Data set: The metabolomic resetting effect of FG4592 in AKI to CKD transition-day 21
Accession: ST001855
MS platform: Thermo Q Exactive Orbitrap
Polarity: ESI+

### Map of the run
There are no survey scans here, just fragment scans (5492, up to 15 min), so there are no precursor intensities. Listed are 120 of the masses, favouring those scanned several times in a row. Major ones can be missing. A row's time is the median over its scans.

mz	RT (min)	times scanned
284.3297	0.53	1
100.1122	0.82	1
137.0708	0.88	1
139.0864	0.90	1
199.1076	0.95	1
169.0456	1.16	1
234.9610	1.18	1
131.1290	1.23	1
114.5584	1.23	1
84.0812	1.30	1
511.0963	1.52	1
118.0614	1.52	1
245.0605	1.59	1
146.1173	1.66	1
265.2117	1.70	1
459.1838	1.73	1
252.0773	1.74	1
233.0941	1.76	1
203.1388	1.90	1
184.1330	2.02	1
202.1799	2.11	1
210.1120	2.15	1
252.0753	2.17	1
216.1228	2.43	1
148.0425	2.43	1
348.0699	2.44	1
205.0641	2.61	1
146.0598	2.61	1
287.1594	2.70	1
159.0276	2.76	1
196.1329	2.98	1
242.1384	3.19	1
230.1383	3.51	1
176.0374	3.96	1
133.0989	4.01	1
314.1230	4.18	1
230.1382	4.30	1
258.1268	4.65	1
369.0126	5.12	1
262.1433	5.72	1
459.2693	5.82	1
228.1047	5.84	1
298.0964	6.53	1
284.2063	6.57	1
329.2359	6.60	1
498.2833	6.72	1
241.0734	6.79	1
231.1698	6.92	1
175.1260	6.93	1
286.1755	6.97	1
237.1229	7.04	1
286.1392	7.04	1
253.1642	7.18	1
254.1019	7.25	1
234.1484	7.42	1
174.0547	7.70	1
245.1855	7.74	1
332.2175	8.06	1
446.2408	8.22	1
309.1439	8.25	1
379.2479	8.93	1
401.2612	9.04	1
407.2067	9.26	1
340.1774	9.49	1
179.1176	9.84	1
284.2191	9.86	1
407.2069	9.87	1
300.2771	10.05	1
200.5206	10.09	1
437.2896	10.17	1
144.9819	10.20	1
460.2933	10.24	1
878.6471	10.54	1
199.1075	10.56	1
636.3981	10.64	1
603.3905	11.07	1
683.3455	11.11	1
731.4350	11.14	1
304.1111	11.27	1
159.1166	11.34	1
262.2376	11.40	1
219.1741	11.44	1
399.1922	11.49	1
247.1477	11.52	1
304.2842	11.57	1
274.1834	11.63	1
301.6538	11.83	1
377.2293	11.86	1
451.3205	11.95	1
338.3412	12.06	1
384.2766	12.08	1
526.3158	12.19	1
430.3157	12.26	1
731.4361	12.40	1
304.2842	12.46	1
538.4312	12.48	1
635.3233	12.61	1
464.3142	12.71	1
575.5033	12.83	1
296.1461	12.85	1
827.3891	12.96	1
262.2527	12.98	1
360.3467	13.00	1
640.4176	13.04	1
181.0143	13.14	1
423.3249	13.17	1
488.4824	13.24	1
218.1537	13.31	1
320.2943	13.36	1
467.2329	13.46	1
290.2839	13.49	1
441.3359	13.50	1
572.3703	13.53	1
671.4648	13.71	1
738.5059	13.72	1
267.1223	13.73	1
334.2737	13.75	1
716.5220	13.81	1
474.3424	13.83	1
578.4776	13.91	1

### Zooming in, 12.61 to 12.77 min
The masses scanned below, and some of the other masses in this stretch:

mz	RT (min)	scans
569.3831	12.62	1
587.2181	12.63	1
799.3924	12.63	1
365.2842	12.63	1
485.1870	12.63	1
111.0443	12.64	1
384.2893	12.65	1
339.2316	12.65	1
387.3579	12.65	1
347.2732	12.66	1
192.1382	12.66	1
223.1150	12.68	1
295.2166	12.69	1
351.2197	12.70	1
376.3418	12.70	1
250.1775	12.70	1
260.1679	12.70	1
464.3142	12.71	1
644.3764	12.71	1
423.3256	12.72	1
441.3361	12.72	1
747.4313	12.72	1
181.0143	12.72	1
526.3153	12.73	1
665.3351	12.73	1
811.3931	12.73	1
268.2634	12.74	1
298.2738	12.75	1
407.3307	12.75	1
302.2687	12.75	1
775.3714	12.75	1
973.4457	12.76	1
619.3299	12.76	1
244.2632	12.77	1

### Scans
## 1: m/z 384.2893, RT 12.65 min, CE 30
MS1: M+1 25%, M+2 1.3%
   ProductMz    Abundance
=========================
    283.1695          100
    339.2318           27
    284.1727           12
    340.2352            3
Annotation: Composition C25H38NO2+; not identified further. Confidence 0.97.
Assigned peaks: m/z 283.1695 C19H23O2+ loss of C6H15N; m/z 339.2318 C23H31O2+ loss of C2H7N

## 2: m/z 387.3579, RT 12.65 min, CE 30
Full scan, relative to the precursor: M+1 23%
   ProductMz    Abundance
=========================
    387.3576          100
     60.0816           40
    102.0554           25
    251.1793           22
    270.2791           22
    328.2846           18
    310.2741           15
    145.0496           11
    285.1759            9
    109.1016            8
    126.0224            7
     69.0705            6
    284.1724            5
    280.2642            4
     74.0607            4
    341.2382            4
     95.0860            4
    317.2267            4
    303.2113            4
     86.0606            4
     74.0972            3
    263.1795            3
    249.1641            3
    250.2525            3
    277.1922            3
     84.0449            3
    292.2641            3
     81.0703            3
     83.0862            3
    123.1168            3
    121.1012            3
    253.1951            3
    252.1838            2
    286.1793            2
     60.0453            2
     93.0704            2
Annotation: Tentative composition C22H47N2O3+. Confidence 0.76.
Assigned peaks: m/z 60.0453 C2H6NO+; m/z 60.0816 C3H10N+; m/z 69.0705 C5H9+; m/z 74.0607 C3H8NO+; m/z 74.0972 C4H12N+; m/z 81.0703 C6H9+; m/z 83.0862 C6H11+; m/z 84.0449 C4H6NO+; m/z 86.0606 C4H8NO+; m/z 93.0704 C7H9+; m/z 95.0860 C7H11+; m/z 102.0554 C4H8NO2+; m/z 109.1016 C8H13+; m/z 121.1012 C9H13+; m/z 123.1168 C9H15+; m/z 270.2791 C17H36NO+ loss of C5H11NO2; m/z 292.2641 C19H34NO+; m/z 310.2741 C19H36NO2+; m/z 328.2846 C19H38NO3+ loss of C3H9N; m/z 387.3576 C22H47N2O3+ (precursor)

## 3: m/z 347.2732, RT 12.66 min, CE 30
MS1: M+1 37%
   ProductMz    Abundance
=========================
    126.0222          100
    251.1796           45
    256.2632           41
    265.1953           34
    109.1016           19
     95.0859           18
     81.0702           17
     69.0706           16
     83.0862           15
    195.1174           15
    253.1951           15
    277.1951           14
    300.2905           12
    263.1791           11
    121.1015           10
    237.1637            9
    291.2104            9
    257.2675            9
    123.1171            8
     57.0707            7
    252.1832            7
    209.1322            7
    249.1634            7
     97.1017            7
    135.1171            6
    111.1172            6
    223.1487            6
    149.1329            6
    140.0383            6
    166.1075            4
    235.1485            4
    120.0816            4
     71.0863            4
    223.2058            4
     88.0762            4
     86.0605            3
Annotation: Fragments with one fitting formula: 149.1329 C11H17+, 135.1171 C10H15+, 123.1171 C9H15+, 121.1015 C9H13+, 111.1172 C8H15+, 109.1016 C8H13+, 97.1017 C7H13+, 95.0859 C7H11+, 83.0862 C6H11+, 81.0702 C6H9+, 69.0706 C5H9+.

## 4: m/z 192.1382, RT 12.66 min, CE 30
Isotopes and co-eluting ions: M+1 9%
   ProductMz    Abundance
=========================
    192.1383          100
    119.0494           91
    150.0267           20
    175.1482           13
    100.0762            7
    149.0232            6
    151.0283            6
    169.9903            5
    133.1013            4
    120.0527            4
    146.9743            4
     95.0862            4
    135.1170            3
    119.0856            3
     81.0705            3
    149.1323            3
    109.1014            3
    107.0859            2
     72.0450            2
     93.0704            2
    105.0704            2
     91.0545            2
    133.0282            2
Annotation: Composition C12H18NO+; not identified further. Confidence 1.00.
Assigned peaks: m/z 95.0862 C7H11+ loss of C5H7NO; m/z 100.0762 C5H10NO+ loss of C7H8; m/z 119.0494 C8H7O+ loss of C4H11N; m/z 133.1013 C10H13+ loss of C2H5NO; m/z 192.1383 C12H18NO+ (precursor)

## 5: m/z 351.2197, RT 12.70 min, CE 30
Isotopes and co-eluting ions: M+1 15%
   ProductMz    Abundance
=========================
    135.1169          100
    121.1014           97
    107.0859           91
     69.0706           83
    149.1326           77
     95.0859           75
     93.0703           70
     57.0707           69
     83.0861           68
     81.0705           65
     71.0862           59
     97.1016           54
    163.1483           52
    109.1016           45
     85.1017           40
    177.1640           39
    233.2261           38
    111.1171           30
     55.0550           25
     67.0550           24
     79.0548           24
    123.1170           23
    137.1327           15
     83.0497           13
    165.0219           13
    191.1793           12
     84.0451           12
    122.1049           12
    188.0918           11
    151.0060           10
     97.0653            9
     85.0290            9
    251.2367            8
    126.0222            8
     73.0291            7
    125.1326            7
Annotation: Fragments with one fitting formula: 163.1483 C12H19+, 149.1326 C11H17+, 137.1327 C10H17+, 135.1169 C10H15+, 125.1326 C9H17+, 123.1170 C9H15+, 121.1014 C9H13+, 111.1171 C8H15+, 109.1016 C8H13+, 107.0859 C8H11+, 97.1016 C7H13+, 97.0653 C6H9O+, 95.0859 C7H11+, 93.0703 C7H9+, 85.1017 C6H13+, 85.0290 C4H5O2+, 84.0451 C4H6NO+, 83.0861 C6H11+, 83.0497 C5H7O+, 81.0705 C6H9+, 79.0548 C6H7+, 73.0291 C3H5O2+, 71.0862 C5H11+, 69.0706 C5H9+, 67.0550 C5H7+. Tentative formulas, best first: C20H32ClN2O+, score 0.12.

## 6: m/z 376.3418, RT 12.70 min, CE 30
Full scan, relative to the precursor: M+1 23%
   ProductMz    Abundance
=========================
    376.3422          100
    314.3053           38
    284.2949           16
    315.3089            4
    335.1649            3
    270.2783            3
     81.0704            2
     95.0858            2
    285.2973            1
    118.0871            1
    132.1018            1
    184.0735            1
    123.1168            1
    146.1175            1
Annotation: Composition C21H46NO4+; not identified further. Confidence 0.99.
Assigned peaks: m/z 81.0704 C6H9+; m/z 95.0858 C7H11+; m/z 284.2949 C18H38NO+ loss of C3H8O3; m/z 314.3053 C19H40NO2+ loss of C2H6O2; m/z 376.3422 C21H46NO4+ (precursor)

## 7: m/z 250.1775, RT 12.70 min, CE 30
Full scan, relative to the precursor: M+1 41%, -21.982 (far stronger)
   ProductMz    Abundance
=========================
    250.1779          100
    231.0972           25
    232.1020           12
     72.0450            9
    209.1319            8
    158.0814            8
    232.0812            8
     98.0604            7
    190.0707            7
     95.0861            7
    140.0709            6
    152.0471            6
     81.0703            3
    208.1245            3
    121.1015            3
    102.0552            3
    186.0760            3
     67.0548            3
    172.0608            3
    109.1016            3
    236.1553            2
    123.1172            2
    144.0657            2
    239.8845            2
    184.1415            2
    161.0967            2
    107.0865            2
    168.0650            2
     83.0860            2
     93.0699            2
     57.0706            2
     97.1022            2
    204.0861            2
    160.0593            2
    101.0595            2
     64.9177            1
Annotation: Fragments with one fitting formula: 123.1172 C9H15+, 109.1016 C8H13+, 102.0552 C4H8NO2+, 101.0595 C5H9O2+, 98.0604 C5H8NO+, 95.0861 C7H11+, 83.0860 C6H11+, 81.0703 C6H9+, 72.0450 C3H6NO+, 67.0548 C5H7+, 57.0706 C4H9+.

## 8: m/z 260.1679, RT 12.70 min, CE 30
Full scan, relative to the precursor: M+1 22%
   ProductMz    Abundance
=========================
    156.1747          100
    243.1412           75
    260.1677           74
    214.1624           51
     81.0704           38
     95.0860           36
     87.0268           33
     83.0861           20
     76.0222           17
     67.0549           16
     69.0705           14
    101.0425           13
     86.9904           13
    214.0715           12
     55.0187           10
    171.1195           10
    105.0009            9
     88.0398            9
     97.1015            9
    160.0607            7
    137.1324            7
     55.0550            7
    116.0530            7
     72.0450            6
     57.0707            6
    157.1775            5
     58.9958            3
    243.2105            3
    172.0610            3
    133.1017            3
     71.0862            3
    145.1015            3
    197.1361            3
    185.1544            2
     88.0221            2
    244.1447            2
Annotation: [M+H]+ of C13H25NO2S; best candidate, uncertain: 2-nonyl-1,3-thiazolidine-4-carboxylic acid, CCCCCCCCCC1NC(C(=O)O)CS1. Confidence 0.57.
Assigned peaks: m/z 55.0187 C3H3O+; m/z 55.0550 C4H7+; m/z 57.0707 C4H9+; m/z 67.0549 C5H7+ loss of C8H19NO2S; m/z 69.0705 C5H9+ loss of C8H17NO2S; m/z 72.0450 C3H6NO+ loss of C10H20OS; m/z 76.0222 C2H6NS+ loss of C11H20O2; m/z 81.0704 C6H9+ loss of C7H17NO2S; m/z 83.0861 C6H11+ loss of C7H15NO2S; m/z 86.9904 C3H3OS+ loss of C10H23NO; m/z 87.0268 C4H7S+ loss of C9H19NO2; m/z 88.0398 C3H6NO2+ loss of C10H20S; m/z 95.0860 C7H11+ loss of C6H15NO2S; m/z 97.1015 C7H13+ loss of C6H13NO2S; m/z 101.0425 C5H9S+ loss of C8H17NO2; m/z 105.0009 C3H5O2S+ loss of C10H21N; m/z 116.0530 C5H10NS+ loss of C8H16O2; m/z 137.1324 C10H17+ loss of C3H9NO2S; m/z 156.1747 C10H22N+ loss of C3H4O2S; m/z 214.1624 C12H24NS+ loss of CH2O2; m/z 243.1412 C13H23O2S+ loss of NH3; m/z 260.1677 C13H26NO2S+ (precursor)
Candidates for C13H25NO2S [M+H]+, with the chance of each: 2-nonyl-1,3-thiazolidine-4-carboxylic acid, CCCCCCCCCC1NC(C(=O)O)CS1 (0.57); other (0.43)

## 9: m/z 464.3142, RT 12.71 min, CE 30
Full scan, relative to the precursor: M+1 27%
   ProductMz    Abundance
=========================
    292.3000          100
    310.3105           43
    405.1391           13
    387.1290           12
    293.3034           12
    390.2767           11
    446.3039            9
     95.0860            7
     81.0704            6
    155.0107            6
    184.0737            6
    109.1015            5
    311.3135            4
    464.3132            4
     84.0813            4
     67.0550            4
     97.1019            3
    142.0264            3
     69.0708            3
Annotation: Level 3: C23H46NO6P | [M+H]+ | LPE O-18:2 or isomer.
Assigned peaks: m/z 81.0704 C6H9+; m/z 84.0813 C5H10N+; m/z 95.0860 C7H11+; m/z 97.1019 C7H13+; m/z 109.1015 C8H13+; m/z 142.0264 C2H9NO4P+; m/z 155.0107 C3H8O5P+; m/z 292.3000 C20H38N+ loss of C3H9O6P; m/z 310.3105 C20H40NO+ loss of C3H7O5P; m/z 390.2767 C20H41NO4P+ loss of C3H6O2; m/z 464.3132 C23H47NO6P+ (precursor)

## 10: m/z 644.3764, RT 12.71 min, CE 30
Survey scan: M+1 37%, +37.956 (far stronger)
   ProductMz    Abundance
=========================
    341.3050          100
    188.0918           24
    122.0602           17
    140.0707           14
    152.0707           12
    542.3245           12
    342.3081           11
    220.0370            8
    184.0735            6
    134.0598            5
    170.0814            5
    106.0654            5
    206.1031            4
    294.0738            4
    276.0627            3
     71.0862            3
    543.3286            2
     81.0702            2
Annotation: Ion C29H59NO12P+, likely [M+H]+ of C29H58NO12P; structure open. Confidence 0.94.
Assigned peaks: m/z 106.0654 C7H8N+; m/z 122.0602 C7H8NO+; m/z 134.0598 C8H8NO+; m/z 140.0707 C7H10NO2+; m/z 152.0707 C8H10NO2+; m/z 170.0814 C8H12NO3+; m/z 184.0735 C5H15NO4P+; m/z 188.0918 C8H14NO4+; m/z 206.1031 C8H16NO5+; m/z 220.0370 C7H11NO5P+; m/z 294.0738 C10H17NO7P+; m/z 341.3050 C21H41O3+; m/z 542.3245 C28H49NO7P+
Candidates for C29H58NO12P [M+H]+, with the chance of each: CCCCCCCCCCCCCCCCCC(=O)OCC(O)COP(=O)(O)OCCNCC1(O)OCC(O)C(O)C1O (0.19); CCCCCCCCCCCCCCCCCC(=O)OC(CO)COP(=O)(O)OCCNCC1(O)OCC(O)C(O)C1O (0.15); other (0.66)

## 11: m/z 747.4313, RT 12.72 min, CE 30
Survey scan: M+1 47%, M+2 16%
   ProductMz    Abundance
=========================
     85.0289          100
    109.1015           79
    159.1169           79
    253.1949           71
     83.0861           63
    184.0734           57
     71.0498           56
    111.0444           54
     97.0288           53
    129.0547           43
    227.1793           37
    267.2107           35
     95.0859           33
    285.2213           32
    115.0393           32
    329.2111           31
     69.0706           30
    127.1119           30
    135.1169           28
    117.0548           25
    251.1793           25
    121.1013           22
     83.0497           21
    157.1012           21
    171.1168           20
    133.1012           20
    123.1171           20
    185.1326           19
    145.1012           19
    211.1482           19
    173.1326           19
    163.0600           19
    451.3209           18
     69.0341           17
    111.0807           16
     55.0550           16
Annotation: Tentative formulas, best first: C41H63O12+, score 0.68. If right, neutral C41H62O12, [M+H]+. Assuming C41H63O12+: assigned product ions: 451.3209 C30H43O3+, 329.2111 C21H29O3+, 285.2213 C20H29O+, 267.2107 C20H27+, 253.1949 C19H25+, 251.1793 C19H23+, 227.1793 C17H23+, 211.1482 C16H19+, 185.1326 C14H17+, 173.1326 C13H17+, 171.1168 C13H15+, 163.0600 C6H11O5+, 159.1169 C12H15+, 157.1012 C12H13+, 145.1012 C11H13+, 135.1169 C10H15+, 133.1012 C10H13+, 129.0547 C6H9O3+, 127.1119 C8H15O+, 123.1171 C9H15+, 121.1013 C9H13+, 117.0548 C5H9O3+, 115.0393 C5H7O3+, 111.0807 C7H11O+, 111.0444 C6H7O2+, 109.1015 C8H13+, 97.0288 C5H5O2+, 95.0859 C7H11+, 85.0289 C4H5O2+, 83.0861 C6H11+, 83.0497 C5H7O+, 71.0498 C4H7O+, 69.0706 C5H9+, 69.0341 C4H5O+, 55.0550 C4H7+. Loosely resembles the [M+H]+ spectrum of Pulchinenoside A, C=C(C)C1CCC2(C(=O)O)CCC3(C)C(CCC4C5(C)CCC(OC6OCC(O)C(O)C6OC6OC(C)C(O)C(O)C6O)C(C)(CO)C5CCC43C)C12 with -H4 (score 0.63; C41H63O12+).

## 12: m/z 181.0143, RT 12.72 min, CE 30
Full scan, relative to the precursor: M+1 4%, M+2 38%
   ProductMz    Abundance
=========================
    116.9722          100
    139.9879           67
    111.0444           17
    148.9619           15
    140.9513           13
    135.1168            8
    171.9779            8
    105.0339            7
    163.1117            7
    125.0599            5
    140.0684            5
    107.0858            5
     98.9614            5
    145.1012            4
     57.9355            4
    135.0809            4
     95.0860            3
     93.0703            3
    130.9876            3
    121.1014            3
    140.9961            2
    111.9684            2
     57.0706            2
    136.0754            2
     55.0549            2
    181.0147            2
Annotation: Likely inorganic or metal-containing ion. Confidence 0.80.

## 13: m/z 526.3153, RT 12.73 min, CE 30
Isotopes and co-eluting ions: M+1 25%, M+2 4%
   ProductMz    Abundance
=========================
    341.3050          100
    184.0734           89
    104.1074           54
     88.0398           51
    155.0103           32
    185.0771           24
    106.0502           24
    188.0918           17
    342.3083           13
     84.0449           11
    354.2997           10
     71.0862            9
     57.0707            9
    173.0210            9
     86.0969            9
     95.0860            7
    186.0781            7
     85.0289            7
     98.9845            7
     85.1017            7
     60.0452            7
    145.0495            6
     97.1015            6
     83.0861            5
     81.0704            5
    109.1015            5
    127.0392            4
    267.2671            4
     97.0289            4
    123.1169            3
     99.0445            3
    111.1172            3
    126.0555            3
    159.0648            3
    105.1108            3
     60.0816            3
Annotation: Tentatively the lipid LPS 18:0 (C24H48NO9P, [M+H]+). Confidence 0.90.
Assigned peaks: m/z 57.0707 C4H9+; m/z 60.0452 C2H6NO+; m/z 71.0862 C5H11+; m/z 81.0704 C6H9+; m/z 83.0861 C6H11+; m/z 84.0449 C4H6NO+; m/z 85.0289 C4H5O2+; m/z 85.1017 C6H13+; m/z 86.0969 C5H12N+; m/z 88.0398 C3H6NO2+; m/z 95.0860 C7H11+; m/z 97.1015 C7H13+; m/z 98.9845 H4O4P+; m/z 104.1074 C5H14NO+; m/z 106.0502 C3H8NO3+; m/z 109.1015 C8H13+; m/z 127.0392 C6H7O3+; m/z 145.0495 C6H9O4+; m/z 155.0103 C3H8O5P+; m/z 173.0210 C3H10O6P+; m/z 184.0734 C5H15NO4P+; m/z 188.0918 C8H14NO4+; m/z 341.3050 C21H41O3+ loss of C3H8NO6P

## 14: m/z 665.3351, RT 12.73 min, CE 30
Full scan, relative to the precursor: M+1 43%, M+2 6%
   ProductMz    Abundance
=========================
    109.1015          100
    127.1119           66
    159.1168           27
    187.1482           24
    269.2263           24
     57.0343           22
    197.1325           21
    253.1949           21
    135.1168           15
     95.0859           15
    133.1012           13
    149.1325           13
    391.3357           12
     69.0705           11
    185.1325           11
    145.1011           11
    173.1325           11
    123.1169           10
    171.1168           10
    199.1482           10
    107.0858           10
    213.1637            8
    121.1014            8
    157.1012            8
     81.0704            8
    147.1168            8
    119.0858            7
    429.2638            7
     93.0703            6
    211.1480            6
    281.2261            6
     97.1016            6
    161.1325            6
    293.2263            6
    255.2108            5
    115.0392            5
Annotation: Fragments with one fitting formula: 173.1325 C13H17+, 171.1168 C13H15+, 161.1325 C12H17+, 159.1168 C12H15+, 157.1012 C12H13+, 149.1325 C11H17+, 147.1168 C11H15+, 145.1011 C11H13+, 135.1168 C10H15+, 133.1012 C10H13+, 127.1119 C8H15O+, 123.1169 C9H15+, 121.1014 C9H13+, 119.0858 C9H11+, 115.0392 C5H7O3+, 109.1015 C8H13+, 107.0858 C8H11+, 97.1016 C7H13+, 95.0859 C7H11+, 93.0703 C7H9+, 81.0704 C6H9+, 69.0705 C5H9+. Tentative formulas, best first: C31H53O15+, score 0.31; C35H53O10S+, score 0.12.

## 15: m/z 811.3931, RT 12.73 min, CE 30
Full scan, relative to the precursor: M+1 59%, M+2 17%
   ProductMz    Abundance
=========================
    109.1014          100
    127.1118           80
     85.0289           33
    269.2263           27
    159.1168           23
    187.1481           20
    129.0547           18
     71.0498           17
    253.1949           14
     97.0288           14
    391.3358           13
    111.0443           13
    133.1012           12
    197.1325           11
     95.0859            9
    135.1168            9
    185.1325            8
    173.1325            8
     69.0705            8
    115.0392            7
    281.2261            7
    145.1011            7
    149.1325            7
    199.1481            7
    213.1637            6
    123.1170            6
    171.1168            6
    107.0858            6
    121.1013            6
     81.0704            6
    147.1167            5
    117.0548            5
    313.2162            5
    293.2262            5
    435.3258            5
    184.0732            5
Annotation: Fragments with one fitting formula: 173.1325 C13H17+, 171.1168 C13H15+, 159.1168 C12H15+, 149.1325 C11H17+, 147.1167 C11H15+, 145.1011 C11H13+, 135.1168 C10H15+, 133.1012 C10H13+, 129.0547 C6H9O3+, 127.1118 C8H15O+, 123.1170 C9H15+, 121.1013 C9H13+, 117.0548 C5H9O3+, 115.0392 C5H7O3+, 111.0443 C6H7O2+, 109.1014 C8H13+, 107.0858 C8H11+, 97.0288 C5H5O2+, 95.0859 C7H11+, 85.0289 C4H5O2+, 81.0704 C6H9+, 71.0498 C4H7O+, 69.0705 C5H9+.

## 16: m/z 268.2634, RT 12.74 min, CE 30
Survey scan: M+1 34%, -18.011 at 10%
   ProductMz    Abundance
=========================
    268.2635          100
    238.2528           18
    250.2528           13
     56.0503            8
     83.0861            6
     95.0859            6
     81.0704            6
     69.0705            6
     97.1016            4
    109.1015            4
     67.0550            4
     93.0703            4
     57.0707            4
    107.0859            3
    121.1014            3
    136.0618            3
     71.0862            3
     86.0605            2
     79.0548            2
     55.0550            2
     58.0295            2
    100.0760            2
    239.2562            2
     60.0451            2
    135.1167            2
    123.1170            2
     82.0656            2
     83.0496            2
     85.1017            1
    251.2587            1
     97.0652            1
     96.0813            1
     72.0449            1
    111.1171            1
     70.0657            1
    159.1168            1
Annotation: Composition C17H34NO+; not identified further. Confidence 1.00.
Assigned peaks: m/z 55.0550 C4H7+; m/z 56.0503 C3H6N+; m/z 57.0707 C4H9+; m/z 58.0295 C2H4NO+; m/z 60.0451 C2H6NO+; m/z 67.0550 C5H7+; m/z 69.0705 C5H9+ loss of C12H25NO; m/z 70.0657 C4H8N+ loss of C13H26O; m/z 71.0862 C5H11+ loss of C12H23NO; m/z 72.0449 C3H6NO+ loss of C14H28; m/z 79.0548 C6H7+; m/z 81.0704 C6H9+ loss of C11H25NO; m/z 82.0656 C5H8N+ loss of C12H26O; m/z 83.0496 C5H7O+ loss of C12H27N; m/z 83.0861 C6H11+ loss of C11H23NO; m/z 85.1017 C6H13+ loss of C11H21NO; m/z 86.0605 C4H8NO+ loss of C13H26; m/z 93.0703 C7H9+; m/z 95.0859 C7H11+ loss of C10H23NO; m/z 96.0813 C6H10N+ loss of C11H24O; m/z 97.0652 C6H9O+ loss of C11H25N; m/z 97.1016 C7H13+ loss of C10H21NO; m/z 100.0760 C5H10NO+ loss of C12H24; m/z 107.0859 C8H11+; m/z 109.1015 C8H13+ loss of C9H21NO; m/z 111.1171 C8H15+ loss of C9H19NO; m/z 121.1014 C9H13+; m/z 123.1170 C9H15+ loss of C8H19NO; m/z 135.1167 C10H15+; m/z 238.2528 C16H32N+ loss of CH2O; m/z 250.2528 C17H32N+ loss of H2O; m/z 268.2635 C17H34NO+ (precursor)

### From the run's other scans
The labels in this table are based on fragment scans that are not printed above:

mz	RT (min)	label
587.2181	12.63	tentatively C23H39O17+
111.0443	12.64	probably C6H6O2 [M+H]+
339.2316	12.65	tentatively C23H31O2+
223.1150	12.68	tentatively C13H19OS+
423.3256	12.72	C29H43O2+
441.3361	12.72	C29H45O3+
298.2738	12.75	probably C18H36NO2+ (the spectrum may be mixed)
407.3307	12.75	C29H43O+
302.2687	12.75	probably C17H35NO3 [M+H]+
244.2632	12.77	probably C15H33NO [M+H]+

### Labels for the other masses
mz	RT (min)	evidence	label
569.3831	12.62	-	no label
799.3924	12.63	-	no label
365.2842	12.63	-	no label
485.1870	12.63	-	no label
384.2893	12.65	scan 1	C25H38NO2+
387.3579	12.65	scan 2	tentatively C22H47N2O3+
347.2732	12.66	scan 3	no label
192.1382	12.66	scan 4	C12H18NO+
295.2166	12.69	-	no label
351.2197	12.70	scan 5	no label
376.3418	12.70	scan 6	C21H46NO4+
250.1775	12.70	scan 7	no label
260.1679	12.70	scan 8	tentatively 2-nonyl-1,3-thiazolidine-4-carboxylic acid, C13H25NO2S [M+H]+
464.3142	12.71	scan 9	tentatively LPE O-18:2 or an isomer, C23H46NO6P [M+H]+
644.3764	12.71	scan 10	probably C29H58NO12P [M+H]+
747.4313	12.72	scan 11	no label
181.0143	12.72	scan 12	probably an inorganic or metal-containing ion
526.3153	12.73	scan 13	tentatively LPS 18:0, C24H48NO9P [M+H]+
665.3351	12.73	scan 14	no label
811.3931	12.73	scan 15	no label
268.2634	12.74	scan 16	C17H34NO+
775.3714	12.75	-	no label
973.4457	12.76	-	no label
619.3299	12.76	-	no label